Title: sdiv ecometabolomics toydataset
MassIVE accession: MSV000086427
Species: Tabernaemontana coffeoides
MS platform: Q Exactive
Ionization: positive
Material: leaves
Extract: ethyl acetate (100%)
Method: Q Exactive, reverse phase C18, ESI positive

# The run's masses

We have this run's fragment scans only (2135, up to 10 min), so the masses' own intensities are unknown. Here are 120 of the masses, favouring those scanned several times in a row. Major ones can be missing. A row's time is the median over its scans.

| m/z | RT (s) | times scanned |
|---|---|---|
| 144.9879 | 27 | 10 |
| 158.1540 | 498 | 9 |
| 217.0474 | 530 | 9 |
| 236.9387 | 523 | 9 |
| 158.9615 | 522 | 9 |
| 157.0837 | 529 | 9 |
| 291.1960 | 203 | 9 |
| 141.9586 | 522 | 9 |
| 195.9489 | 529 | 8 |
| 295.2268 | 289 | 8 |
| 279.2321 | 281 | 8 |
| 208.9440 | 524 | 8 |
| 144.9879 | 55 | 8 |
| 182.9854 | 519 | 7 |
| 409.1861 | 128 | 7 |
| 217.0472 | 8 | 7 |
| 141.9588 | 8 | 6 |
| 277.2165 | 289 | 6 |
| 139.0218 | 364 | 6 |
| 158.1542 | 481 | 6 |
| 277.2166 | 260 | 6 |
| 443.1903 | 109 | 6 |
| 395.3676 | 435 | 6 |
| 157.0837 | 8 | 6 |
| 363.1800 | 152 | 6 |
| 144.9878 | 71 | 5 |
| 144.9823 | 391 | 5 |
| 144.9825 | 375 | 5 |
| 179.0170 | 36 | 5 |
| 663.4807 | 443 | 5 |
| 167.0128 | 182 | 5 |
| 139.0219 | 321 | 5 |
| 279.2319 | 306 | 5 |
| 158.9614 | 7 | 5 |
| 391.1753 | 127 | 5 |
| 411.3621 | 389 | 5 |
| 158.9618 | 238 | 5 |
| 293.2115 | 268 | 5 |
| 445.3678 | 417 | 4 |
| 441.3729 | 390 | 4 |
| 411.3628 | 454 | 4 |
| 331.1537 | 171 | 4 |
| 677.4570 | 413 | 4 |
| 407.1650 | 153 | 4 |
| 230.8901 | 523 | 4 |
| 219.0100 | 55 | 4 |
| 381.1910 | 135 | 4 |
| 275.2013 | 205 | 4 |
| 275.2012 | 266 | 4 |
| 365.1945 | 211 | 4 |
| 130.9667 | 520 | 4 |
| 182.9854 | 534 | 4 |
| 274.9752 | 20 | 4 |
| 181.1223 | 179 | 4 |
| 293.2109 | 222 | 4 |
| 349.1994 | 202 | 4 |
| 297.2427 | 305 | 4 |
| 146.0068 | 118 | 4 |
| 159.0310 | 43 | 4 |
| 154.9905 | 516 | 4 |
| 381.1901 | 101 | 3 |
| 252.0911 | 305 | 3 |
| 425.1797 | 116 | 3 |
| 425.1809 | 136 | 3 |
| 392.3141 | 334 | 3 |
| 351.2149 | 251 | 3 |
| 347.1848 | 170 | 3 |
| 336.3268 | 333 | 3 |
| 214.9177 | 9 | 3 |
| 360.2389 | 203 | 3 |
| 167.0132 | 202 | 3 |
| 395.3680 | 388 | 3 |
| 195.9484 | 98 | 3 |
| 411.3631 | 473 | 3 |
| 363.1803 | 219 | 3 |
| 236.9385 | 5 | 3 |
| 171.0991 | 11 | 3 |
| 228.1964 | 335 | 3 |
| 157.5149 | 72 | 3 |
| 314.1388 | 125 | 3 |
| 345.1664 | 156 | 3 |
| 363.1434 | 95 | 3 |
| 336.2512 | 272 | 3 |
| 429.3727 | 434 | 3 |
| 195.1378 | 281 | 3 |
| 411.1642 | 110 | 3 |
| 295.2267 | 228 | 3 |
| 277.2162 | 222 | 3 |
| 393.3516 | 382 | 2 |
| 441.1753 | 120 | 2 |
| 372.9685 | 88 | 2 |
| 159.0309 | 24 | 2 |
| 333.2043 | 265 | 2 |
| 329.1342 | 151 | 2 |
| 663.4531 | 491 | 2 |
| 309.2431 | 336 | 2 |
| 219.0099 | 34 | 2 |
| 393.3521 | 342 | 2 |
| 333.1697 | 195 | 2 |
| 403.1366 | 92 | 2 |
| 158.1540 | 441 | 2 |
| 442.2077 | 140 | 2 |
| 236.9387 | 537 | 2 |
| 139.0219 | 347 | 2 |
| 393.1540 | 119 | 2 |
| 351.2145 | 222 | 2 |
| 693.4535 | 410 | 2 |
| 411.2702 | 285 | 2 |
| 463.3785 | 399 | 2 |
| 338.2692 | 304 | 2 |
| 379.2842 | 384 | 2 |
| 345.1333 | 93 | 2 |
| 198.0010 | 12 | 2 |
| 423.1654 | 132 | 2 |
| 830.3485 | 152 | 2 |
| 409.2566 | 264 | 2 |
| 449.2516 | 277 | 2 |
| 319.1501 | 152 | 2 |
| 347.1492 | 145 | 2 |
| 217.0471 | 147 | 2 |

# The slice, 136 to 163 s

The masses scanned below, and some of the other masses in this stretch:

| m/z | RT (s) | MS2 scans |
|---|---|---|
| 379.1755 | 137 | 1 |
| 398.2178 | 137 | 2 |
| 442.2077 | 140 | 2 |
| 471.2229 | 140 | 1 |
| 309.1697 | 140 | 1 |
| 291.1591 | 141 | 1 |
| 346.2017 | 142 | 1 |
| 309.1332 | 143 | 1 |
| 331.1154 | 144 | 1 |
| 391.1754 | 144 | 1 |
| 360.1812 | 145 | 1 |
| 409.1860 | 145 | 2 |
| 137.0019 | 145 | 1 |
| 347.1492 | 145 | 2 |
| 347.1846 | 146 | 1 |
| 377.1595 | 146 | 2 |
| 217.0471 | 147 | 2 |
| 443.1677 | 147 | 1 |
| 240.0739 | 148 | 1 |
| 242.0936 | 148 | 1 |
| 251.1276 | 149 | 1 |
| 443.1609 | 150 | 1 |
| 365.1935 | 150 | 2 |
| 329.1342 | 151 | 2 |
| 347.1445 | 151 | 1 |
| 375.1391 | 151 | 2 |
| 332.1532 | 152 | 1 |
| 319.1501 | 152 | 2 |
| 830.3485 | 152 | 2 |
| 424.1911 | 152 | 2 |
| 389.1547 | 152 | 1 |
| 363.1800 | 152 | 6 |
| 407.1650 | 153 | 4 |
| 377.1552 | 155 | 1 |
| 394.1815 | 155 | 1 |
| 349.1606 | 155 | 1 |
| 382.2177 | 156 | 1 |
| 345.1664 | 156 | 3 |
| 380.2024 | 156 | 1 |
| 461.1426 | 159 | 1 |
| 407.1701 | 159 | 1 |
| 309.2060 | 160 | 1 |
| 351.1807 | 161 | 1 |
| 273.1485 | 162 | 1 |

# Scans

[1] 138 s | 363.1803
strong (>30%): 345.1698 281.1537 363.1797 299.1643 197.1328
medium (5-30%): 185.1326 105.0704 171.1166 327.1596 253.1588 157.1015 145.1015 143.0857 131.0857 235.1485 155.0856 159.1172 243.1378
Ion C20H27O6+, likely [M+H]+ of C20H26O6; structure open. (p = 0.91).
Fragment ions: 105.0704 = C8H9+ | 131.0857 = C10H11+ | 143.0857 = C11H11+ | 145.1015 = C11H13+ | 155.0856 = C12H11+ | 157.1015 = C12H13+ | 159.1172 = C12H15+ | 171.1166 = C13H15+ | 185.1326 = C14H17+ | 197.1328 = C15H17+ | 235.1485 = C18H19+ | 243.1378 = C16H19O2+ | 253.1588 = C18H21O+ | 281.1537 = C19H21O2+ | 299.1643 = C19H23O3+ (CH2O2 + H2O lost) | 327.1596 = C20H23O4+ (2 H2O lost) | 345.1698 = C20H25O5+ (H2O lost) | 363.1797 = C20H27O6+ (precursor)

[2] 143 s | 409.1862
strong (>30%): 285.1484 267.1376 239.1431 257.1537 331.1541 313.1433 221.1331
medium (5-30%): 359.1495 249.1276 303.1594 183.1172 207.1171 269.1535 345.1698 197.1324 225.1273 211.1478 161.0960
Ion C21H29O8+, likely [M+H]+ of C21H28O8; structure open. (p = 0.95).
Fragment ions: 161.0960 = C11H13O+ | 183.1172 = C14H15+ | 197.1324 = C15H17+ | 207.1171 = C16H15+ | 211.1478 = C16H19+ | 221.1331 = C17H17+ | 225.1273 = C16H17O+ | 239.1431 = C17H19O+ | 249.1276 = C18H17O+ | 257.1537 = C17H21O2+ | 267.1376 = C18H19O2+ | 269.1535 = C18H21O2+ | 285.1484 = C18H21O3+ | 303.1594 = C18H23O4+ | 313.1433 = C19H21O4+ | 331.1541 = C19H23O5+ (C2H6O3 lost) | 345.1698 = C20H25O5+ (CH2O2 + H2O lost) | 359.1495 = C20H23O6+

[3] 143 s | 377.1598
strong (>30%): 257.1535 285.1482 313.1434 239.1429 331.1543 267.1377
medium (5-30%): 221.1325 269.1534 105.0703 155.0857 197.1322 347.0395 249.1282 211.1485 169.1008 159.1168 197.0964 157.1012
Ion C20H25O7+, likely [M+H]+ of C20H24O7; structure open. (p = 0.77).
Fragment ions: 105.0703 = C8H9+ | 155.0857 = C12H11+ | 157.1012 = C12H13+ | 159.1168 = C12H15+ | 169.1008 = C13H13+ | 197.0964 = C14H13O+ | 197.1322 = C15H17+ | 211.1485 = C16H19+ | 221.1325 = C17H17+ | 239.1429 = C17H19O+ | 249.1282 = C18H17O+ | 257.1535 = C17H21O2+ | 267.1377 = C18H19O2+ | 269.1534 = C18H21O2+ | 285.1482 = C18H21O3+ (C2H4O4 lost) | 313.1434 = C19H21O4+ (CH2O2 + H2O lost) | 331.1543 = C19H23O5+ (CH2O2 lost)

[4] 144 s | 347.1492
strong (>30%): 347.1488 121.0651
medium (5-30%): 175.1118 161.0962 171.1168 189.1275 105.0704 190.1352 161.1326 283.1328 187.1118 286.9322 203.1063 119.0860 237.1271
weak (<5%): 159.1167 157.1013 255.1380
Ion C19H23O6+, likely [M+H]+ of C19H22O6; structure open. (p = 0.94).
Fragment ions: 105.0704 = C8H9+ | 119.0860 = C9H11+ | 121.0651 = C8H9O+ | 157.1013 = C12H13+ | 159.1167 = C12H15+ | 161.0962 = C11H13O+ | 161.1326 = C12H17+ | 171.1168 = C13H15+ | 175.1118 = C12H15O+ | 187.1118 = C13H15O+ | 189.1275 = C13H17O+ | 203.1063 = C13H15O2+ | 237.1271 = C17H17O+ | 255.1380 = C17H19O2+ (C2H4O4 lost) | 283.1328 = C18H19O3+ (CH2O2 + H2O lost) | 347.1488 = C19H23O6+ (precursor)
Ranked candidates for C19H22O6 [M+H]+: 39% CC1=CC(=O)CC2C1CCC(C)C21CC(C2=CC(O)OC2=O)OC1=O | 61% none of these

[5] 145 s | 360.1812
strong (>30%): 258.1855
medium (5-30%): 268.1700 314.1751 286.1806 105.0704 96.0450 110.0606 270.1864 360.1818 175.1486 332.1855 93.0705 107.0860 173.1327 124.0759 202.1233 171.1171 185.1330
Ion C20H26NO5+, likely [M+H]+ of C20H25NO5; structure open. (p = 0.76).
Fragment ions: 93.0705 = C7H9+ | 96.0450 = C5H6NO+ | 105.0704 = C8H9+ | 107.0860 = C8H11+ | 110.0606 = C6H8NO+ | 124.0759 = C7H10NO+ | 171.1171 = C13H15+ | 173.1327 = C13H17+ | 175.1486 = C13H19+ | 185.1330 = C14H17+ | 202.1233 = C13H16NO+ | 258.1855 = C17H24NO+ | 268.1700 = C18H22NO+ (C2H4O4 lost) | 270.1864 = C18H24NO+ (C2H2O4 lost) | 286.1806 = C18H24NO2+ (C2H2O3 lost) | 314.1751 = C19H24NO3+ (CH2O2 lost) | 332.1855 = C19H26NO4+ (CO lost) | 360.1818 = C20H26NO5+ (precursor)

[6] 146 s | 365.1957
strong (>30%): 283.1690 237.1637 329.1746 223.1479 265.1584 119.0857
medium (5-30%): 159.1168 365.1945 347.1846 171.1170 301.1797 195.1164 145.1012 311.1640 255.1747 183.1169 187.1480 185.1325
Ion C20H29O6+, likely [M+H]+ of C20H28O6; structure open. (p = 0.92).
Fragment ions: 119.0857 = C9H11+ | 145.1012 = C11H13+ | 159.1168 = C12H15+ | 171.1170 = C13H15+ | 183.1169 = C14H15+ | 185.1325 = C14H17+ | 187.1480 = C14H19+ | 195.1164 = C15H15+ | 223.1479 = C17H19+ | 237.1637 = C18H21+ | 255.1747 = C18H23O+ | 265.1584 = C19H21O+ | 283.1690 = C19H23O2+ | 301.1797 = C19H25O3+ (CH2O2 + H2O lost) | 311.1640 = C20H23O3+ (3 H2O lost) | 329.1746 = C20H25O4+ (2 H2O lost) | 347.1846 = C20H27O5+ (H2O lost) | 365.1945 = C20H29O6+ (precursor)
Ranked candidates for C20H28O6 [M+H]+: 7% C=C1CC23CC1(O)CCC2C1(C)CC(O)CC(C)(C(=O)O)C1C3C(=O)O | 4% CC1(C(=O)O)CCC(O)C2(C)C1CC(O)C13CC(CCC12)C(=CO)C3=O | 3% CC1CC2OC(=O)C3(C)CCCC(C)(C23)C1(O)CCC1=CC(=O)OC1O | 86% none of these

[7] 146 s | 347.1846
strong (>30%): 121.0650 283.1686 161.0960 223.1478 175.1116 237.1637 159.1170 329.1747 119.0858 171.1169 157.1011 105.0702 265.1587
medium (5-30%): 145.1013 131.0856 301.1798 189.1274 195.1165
Appears at about the same time as scan 6, and together they fit one molecule, C20H28O6, as [M+H]+ there and [M+H-H2O]+ here. That would make the ion C20H27O5+.
Fragment ions: 105.0702 = C8H9+ | 119.0858 = C9H11+ | 121.0650 = C8H9O+ | 131.0856 = C10H11+ | 145.1013 = C11H13+ | 157.1011 = C12H13+ | 159.1170 = C12H15+ | 161.0960 = C11H13O+ | 171.1169 = C13H15+ | 175.1116 = C12H15O+ | 189.1274 = C13H17O+ | 195.1165 = C15H15+ | 223.1478 = C17H19+ | 237.1637 = C18H21+ | 265.1587 = C19H21O+ | 283.1686 = C19H23O2+ (CH2O2 + H2O lost) | 301.1798 = C19H25O3+ (CH2O2 lost) | 329.1747 = C20H25O4+ (H2O lost)

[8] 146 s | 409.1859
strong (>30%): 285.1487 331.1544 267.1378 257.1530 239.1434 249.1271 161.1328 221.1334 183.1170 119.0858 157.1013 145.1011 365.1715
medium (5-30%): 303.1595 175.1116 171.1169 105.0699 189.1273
Ion C21H29O8+, likely [M+H]+ of C21H28O8; structure open. (p = 0.94).
Fragment ions: 105.0699 = C8H9+ | 119.0858 = C9H11+ | 145.1011 = C11H13+ | 157.1013 = C12H13+ | 161.1328 = C12H17+ | 171.1169 = C13H15+ | 175.1116 = C12H15O+ | 183.1170 = C14H15+ | 189.1273 = C13H17O+ | 221.1334 = C17H17+ | 239.1434 = C17H19O+ | 249.1271 = C18H17O+ | 257.1530 = C17H21O2+ | 267.1378 = C18H19O2+ | 285.1487 = C18H21O3+ | 303.1595 = C18H23O4+ | 331.1544 = C19H23O5+ (C2H6O3 lost)

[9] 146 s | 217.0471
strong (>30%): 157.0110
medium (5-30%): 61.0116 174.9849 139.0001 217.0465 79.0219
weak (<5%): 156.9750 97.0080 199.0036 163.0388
Tentative composition C10H10NaO4+. This ion alone may not settle the call. Much of the strong signal is not assigned to this ion.

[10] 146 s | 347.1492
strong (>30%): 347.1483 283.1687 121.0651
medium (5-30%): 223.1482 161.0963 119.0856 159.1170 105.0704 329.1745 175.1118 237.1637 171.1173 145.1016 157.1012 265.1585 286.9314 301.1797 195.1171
Ion C19H23O6+, likely [M+H]+ of C19H22O6; structure open. (p = 0.77).
Fragment ions: 105.0704 = C8H9+ | 119.0856 = C9H11+ | 121.0651 = C8H9O+ | 145.1016 = C11H13+ | 157.1012 = C12H13+ | 159.1170 = C12H15+ | 161.0963 = C11H13O+ | 171.1173 = C13H15+ | 175.1118 = C12H15O+ | 195.1171 = C15H15+ | 223.1482 = C17H19+ | 347.1483 = C19H23O6+ (precursor)
Ranked candidates for C19H22O6 [M+H]+: 24% Abyssomicin C atrop, CC1CC(C)C(=O)C2=C3OC4C(C)CC3(OC2=O)C(C=CC1=O)C4O | 23% CC1=CC(=O)CC2C1CCC(C)C21CC(C2=CC(O)OC2=O)OC1=O | 11% CC1=CC(=O)CC2C1CCC(C)C21CC(C2=CC(=O)OC2O)OC1=O | 42% none of these

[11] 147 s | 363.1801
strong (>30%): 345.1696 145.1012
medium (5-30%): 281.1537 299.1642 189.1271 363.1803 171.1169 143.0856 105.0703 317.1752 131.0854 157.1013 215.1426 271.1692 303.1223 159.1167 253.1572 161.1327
Ion C20H27O6+, likely [M+H]+ of C20H26O6; structure open. (p = 0.91).
Fragment ions: 105.0703 = C8H9+ | 131.0854 = C10H11+ | 143.0856 = C11H11+ | 145.1012 = C11H13+ | 157.1013 = C12H13+ | 159.1167 = C12H15+ | 161.1327 = C12H17+ | 171.1169 = C13H15+ | 189.1271 = C13H17O+ | 215.1426 = C15H19O+ | 271.1692 = C18H23O2+ (C2H4O4 lost) | 281.1537 = C19H21O2+ | 299.1642 = C19H23O3+ (CH2O2 + H2O lost) | 303.1223 = C17H19O5+ (C3H8O lost) | 317.1752 = C19H25O4+ (CH2O2 lost) | 345.1696 = C20H25O5+ (H2O lost) | 363.1803 = C20H27O6+ (precursor)
Ranked candidates for C20H26O6 [M+H]+: 8% Nodosin, C=C1C(=O)C23CC1CC(O)C2C12COC(O)C1C(C)(C)CCC2OC3=O | 6% CC1CC(O)C23COC4OC(C5=CCOC5=O)CC14C2CCCC31CO1 | 86% none of these

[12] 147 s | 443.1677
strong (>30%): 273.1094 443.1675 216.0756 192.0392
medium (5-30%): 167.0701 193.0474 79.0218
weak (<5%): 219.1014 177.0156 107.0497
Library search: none. Candidate ion formulas, none certain: C22H28NaO8+, score 0.19.

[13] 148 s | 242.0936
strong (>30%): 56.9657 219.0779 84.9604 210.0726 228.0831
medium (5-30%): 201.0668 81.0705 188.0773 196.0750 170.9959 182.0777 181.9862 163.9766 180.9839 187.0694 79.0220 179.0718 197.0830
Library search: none. No confident formula. Low-mass fragments fit 81.0705 C6H9+.

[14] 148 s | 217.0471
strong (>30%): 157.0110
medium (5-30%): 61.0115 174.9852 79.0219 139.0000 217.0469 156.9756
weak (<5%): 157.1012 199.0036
The ion is C10H10NaO4+. This ion alone may not settle the call. Much of the strong signal is not assigned to this ion.

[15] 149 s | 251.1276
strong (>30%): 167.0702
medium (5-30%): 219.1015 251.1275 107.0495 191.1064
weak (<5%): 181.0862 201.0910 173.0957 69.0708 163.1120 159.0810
The ion is C14H19O4+. (p = 0.97).
Fragment ions: 107.0495 = C7H7O+ | 167.0702 = C9H11O3+ (C5H8O lost) | 181.0862 = C10H13O3+ (C4H6O lost) | 191.1064 = C12H15O2+ (C2H4O2 lost) | 201.0910 = C13H13O2+ | 219.1015 = C13H15O3+ (CH4O lost) | 251.1275 = C14H19O4+ (precursor)

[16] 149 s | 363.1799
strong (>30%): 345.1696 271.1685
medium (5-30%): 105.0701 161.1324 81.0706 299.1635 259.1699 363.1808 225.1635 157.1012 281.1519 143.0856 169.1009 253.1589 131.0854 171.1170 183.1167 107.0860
Ion C20H27O6+, likely [M+H]+ of C20H26O6; structure open. (p = 0.82).
Fragment ions: 81.0706 = C6H9+ | 105.0701 = C8H9+ | 107.0860 = C8H11+ | 131.0854 = C10H11+ | 143.0856 = C11H11+ | 157.1012 = C12H13+ | 161.1324 = C12H17+ | 169.1009 = C13H13+ | 171.1170 = C13H15+ | 183.1167 = C14H15+ | 225.1635 = C17H21+ | 253.1589 = C18H21O+ | 259.1699 = C17H23O2+ | 271.1685 = C18H23O2+ (C2H4O4 lost) | 299.1635 = C19H23O3+ (CH2O2 + H2O lost) | 345.1696 = C20H25O5+ (H2O lost) | 363.1808 = C20H27O6+ (precursor)

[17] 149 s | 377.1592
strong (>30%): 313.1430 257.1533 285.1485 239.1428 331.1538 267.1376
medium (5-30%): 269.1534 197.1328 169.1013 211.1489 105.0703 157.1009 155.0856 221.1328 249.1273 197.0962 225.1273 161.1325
Ion C20H25O7+, likely [M+H]+ of C20H24O7; structure open. (p = 0.77).
Fragment ions: 105.0703 = C8H9+ | 155.0856 = C12H11+ | 157.1009 = C12H13+ | 161.1325 = C12H17+ | 169.1013 = C13H13+ | 197.0962 = C14H13O+ | 197.1328 = C15H17+ | 211.1489 = C16H19+ | 221.1328 = C17H17+ | 225.1273 = C16H17O+ | 239.1428 = C17H19O+ | 249.1273 = C18H17O+ | 257.1533 = C17H21O2+ | 267.1376 = C18H19O2+ | 269.1534 = C18H21O2+ | 285.1485 = C18H21O3+ (C2H4O4 lost) | 313.1430 = C19H21O4+ (CH2O2 + H2O lost) | 331.1538 = C19H23O5+ (CH2O2 lost)

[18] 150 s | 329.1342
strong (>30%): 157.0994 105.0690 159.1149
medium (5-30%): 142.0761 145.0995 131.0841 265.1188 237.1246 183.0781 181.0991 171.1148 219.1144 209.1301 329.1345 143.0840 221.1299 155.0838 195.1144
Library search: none. Candidate ion formulas, none certain: C17H22NaO5+, score 0.09. Precursor loses CH2O2 + H2O to 265.1188, C6H10O4 to 183.0781.

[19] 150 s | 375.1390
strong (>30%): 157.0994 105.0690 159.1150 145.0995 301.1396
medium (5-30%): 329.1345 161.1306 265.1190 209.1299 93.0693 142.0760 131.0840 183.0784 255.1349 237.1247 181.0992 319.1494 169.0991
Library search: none. No confident formula. Precursor loses CH2O2 to 329.1345, C2H2O3 to 301.1396.

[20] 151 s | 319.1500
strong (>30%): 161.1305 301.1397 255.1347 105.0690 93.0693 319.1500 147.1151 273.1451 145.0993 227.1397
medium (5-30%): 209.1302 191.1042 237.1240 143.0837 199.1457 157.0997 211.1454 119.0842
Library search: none. Candidate ion formulas, none certain: C16H24NaO5+, score 0.22. Precursor loses H2O to 301.1397, CH2O2 to 273.1451, CH2O2 + H2O to 255.1347.

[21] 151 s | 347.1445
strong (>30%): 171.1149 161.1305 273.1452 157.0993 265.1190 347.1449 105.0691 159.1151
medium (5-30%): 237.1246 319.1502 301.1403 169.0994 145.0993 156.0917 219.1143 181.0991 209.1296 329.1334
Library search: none. Candidate ion formulas, none certain: C12H24N2NaO8+, score 0.09. Precursor loses CO to 319.1502, CH2O2 to 301.1403, C2H2O3 to 273.1452, C6H8O6 to 171.1149.

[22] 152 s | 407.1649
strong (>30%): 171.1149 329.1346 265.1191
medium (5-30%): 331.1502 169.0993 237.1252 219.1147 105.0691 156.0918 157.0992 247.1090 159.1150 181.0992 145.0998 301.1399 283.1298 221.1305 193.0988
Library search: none. Candidate ion formulas, none certain: C19H28NaO8+, score 0.12.

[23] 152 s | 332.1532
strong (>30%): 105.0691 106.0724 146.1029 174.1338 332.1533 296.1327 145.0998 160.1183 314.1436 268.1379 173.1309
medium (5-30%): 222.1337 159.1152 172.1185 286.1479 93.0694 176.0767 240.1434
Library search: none. No confident formula. Precursor loses H2O to 314.1436, 2 H2O to 296.1327, CH2O2 to 286.1479, CH2O2 + H2O to 268.1379. Low-mass fragments fit 172.1185 C6H14N5O+.

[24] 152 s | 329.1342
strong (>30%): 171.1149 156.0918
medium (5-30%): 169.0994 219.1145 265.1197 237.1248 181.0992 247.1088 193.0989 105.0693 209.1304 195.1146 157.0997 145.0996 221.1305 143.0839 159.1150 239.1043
Tentative composition C17H22NaO5+. This ion alone may not settle the call. (p = 0.71).
Fragment ions: 237.1248 = C15H18NaO+ (C2H4O4 lost) | 239.1043 = C14H16NaO2+ (C3H6O3 lost) | 265.1197 = C16H18NaO2+ (CH2O2 + H2O lost)

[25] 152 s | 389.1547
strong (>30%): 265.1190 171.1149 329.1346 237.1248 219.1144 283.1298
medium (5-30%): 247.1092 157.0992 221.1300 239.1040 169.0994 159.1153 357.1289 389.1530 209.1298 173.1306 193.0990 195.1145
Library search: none. No confident formula. Precursor loses CH4O to 357.1289, C2H4O2 to 329.1346.

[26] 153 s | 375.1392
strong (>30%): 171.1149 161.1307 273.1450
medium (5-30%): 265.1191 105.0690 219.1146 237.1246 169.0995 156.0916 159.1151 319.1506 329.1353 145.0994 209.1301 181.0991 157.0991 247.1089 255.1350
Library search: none. Candidate ion formulas, none certain: C18H24NaO7+, score 0.11. Precursor loses CH2O2 to 329.1353.

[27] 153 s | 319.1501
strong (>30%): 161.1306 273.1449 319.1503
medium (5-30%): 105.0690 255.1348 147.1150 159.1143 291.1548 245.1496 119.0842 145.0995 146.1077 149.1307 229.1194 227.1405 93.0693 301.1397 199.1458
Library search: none. No confident formula. Precursor loses CO to 291.1548, CH2O2 to 273.1449, CH2O2 + H2O to 255.1348, C2H2O3 to 245.1496.

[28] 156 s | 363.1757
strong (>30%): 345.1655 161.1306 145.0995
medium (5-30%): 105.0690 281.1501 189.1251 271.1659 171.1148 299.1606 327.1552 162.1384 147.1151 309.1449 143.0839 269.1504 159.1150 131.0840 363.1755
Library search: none. Candidate ion formulas, none certain: C18H28NaO6+, score 0.56. The first would be C18H28O6 as [M+Na]+. If C18H28NaO6+: fragment formulas: 345.1655 C18H26NaO5+, 299.1606 C17H24NaO3+, 271.1659 C16H24NaO2+, 269.1504 C16H22NaO2+, 189.1251 C11H18NaO+. Precursor loses H2O to 345.1655, 2 H2O to 327.1552, 3 H2O to 309.1449, CH2O2 + H2O to 299.1606.

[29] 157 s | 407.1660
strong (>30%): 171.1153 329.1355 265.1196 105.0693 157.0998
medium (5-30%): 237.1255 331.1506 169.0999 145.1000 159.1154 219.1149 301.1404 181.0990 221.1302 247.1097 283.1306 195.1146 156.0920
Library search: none. Candidate ion formulas, none certain: C19H28NaO8+, score 0.11.

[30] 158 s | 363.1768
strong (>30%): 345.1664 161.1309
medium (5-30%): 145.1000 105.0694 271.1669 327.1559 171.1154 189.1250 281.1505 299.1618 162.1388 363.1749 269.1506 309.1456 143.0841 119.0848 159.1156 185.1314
The ion is C20H27O6+. This scan alone may not settle the call.

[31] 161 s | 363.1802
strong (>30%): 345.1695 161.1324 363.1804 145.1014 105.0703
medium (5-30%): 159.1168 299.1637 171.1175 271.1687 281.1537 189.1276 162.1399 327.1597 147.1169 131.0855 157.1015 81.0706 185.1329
Ion C20H27O6+, likely [M+H]+ of C20H26O6; structure open. (p = 0.92).
Fragment ions: 81.0706 = C6H9+ | 105.0703 = C8H9+ | 131.0855 = C10H11+ | 145.1014 = C11H13+ | 147.1169 = C11H15+ | 157.1015 = C12H13+ | 159.1168 = C12H15+ | 161.1324 = C12H17+ | 171.1175 = C13H15+ | 185.1329 = C14H17+ | 189.1276 = C13H17O+ | 271.1687 = C18H23O2+ (C2H4O4 lost) | 281.1537 = C19H21O2+ | 299.1637 = C19H23O3+ (CH2O2 + H2O lost) | 327.1597 = C20H23O4+ (2 H2O lost) | 345.1695 = C20H25O5+ (H2O lost) | 363.1804 = C20H27O6+ (precursor)
Ranked candidates for C20H26O6 [M+H]+: 10% CC1CC(O)C23COC4OC(C5=CCOC5=O)CC14C2CCCC31CO1 | 4% CC1CC(O)C23COC4OC(C5=CC(=O)OC5)CC14C2CCCC31CO1 | 3% CC1CC(O)C23COC2(CO)CCCC3C12CC(c1ccoc1)OC2=O | 83% none of these

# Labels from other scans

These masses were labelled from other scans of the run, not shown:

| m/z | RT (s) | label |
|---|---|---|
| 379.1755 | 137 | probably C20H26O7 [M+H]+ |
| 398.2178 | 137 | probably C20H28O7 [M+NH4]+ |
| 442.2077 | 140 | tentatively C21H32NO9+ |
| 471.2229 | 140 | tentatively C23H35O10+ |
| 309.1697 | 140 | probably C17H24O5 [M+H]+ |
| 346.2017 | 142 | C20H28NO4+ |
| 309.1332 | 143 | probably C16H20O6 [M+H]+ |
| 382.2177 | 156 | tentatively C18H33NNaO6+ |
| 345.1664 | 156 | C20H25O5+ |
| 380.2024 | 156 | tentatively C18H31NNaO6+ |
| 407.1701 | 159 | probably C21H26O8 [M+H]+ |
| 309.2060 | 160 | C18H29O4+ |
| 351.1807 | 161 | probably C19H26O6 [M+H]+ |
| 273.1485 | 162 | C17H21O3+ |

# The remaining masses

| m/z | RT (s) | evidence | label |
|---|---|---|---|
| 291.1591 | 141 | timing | probably [M+H-H2O]+ of the molecule that gives 309.1697 (C17H24O5) |
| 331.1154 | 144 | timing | probably [M+Na]+ of the molecule that gives 309.1332 (C16H20O6) |
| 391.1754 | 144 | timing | probably [M+H-H2O]+ of the molecule that gives 409.1860 (C21H28O8) |
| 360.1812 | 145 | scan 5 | probably C20H25NO5 [M+H]+ |
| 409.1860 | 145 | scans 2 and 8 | probably C21H28O8 [M+H]+ |
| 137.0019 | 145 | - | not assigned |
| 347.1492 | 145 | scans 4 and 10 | probably C19H22O6 [M+H]+ |
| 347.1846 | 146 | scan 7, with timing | probably [M+H-H2O]+ of the molecule that gives 365.1935 (C20H28O6) |
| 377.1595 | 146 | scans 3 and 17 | probably C20H24O7 [M+H]+ |
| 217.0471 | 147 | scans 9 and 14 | tentatively C10H10NaO4+ (the spectrum may be mixed) |
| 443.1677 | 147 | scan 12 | not assigned |
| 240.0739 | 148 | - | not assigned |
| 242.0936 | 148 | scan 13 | not assigned |
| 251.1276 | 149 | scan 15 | C14H19O4+ |
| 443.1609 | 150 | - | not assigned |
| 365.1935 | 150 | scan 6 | probably C20H28O6 [M+H]+ |
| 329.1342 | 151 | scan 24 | tentatively C17H22NaO5+ |
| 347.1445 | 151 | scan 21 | not assigned |
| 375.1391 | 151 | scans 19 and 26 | not assigned |
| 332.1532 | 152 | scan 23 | not assigned |
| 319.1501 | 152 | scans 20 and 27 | not assigned |
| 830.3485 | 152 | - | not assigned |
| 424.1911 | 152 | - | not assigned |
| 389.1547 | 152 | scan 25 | not assigned |
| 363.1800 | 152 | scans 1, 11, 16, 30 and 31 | probably C20H26O6 [M+H]+ |
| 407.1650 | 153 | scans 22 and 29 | not assigned |
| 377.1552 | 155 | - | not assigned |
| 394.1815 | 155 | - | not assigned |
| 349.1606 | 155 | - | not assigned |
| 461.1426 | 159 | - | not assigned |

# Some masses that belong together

- At 140 s, 2 masses probably come from one molecule, C17H24O5: 309.1697 [M+H]+ and 291.1591 [M+H-H2O]+.
- At 143 s, 2 masses probably come from one molecule, C16H20O6: 309.1332 [M+H]+ and 331.1154 [M+Na]+.
- At 145 s, 2 masses probably come from one molecule, C21H28O8: 409.1860 [M+H]+ and 391.1754 [M+H-H2O]+.
- At 150 s, 2 masses probably come from one molecule, C20H28O6: 365.1935 [M+H]+ and 347.1846 [M+H-H2O]+.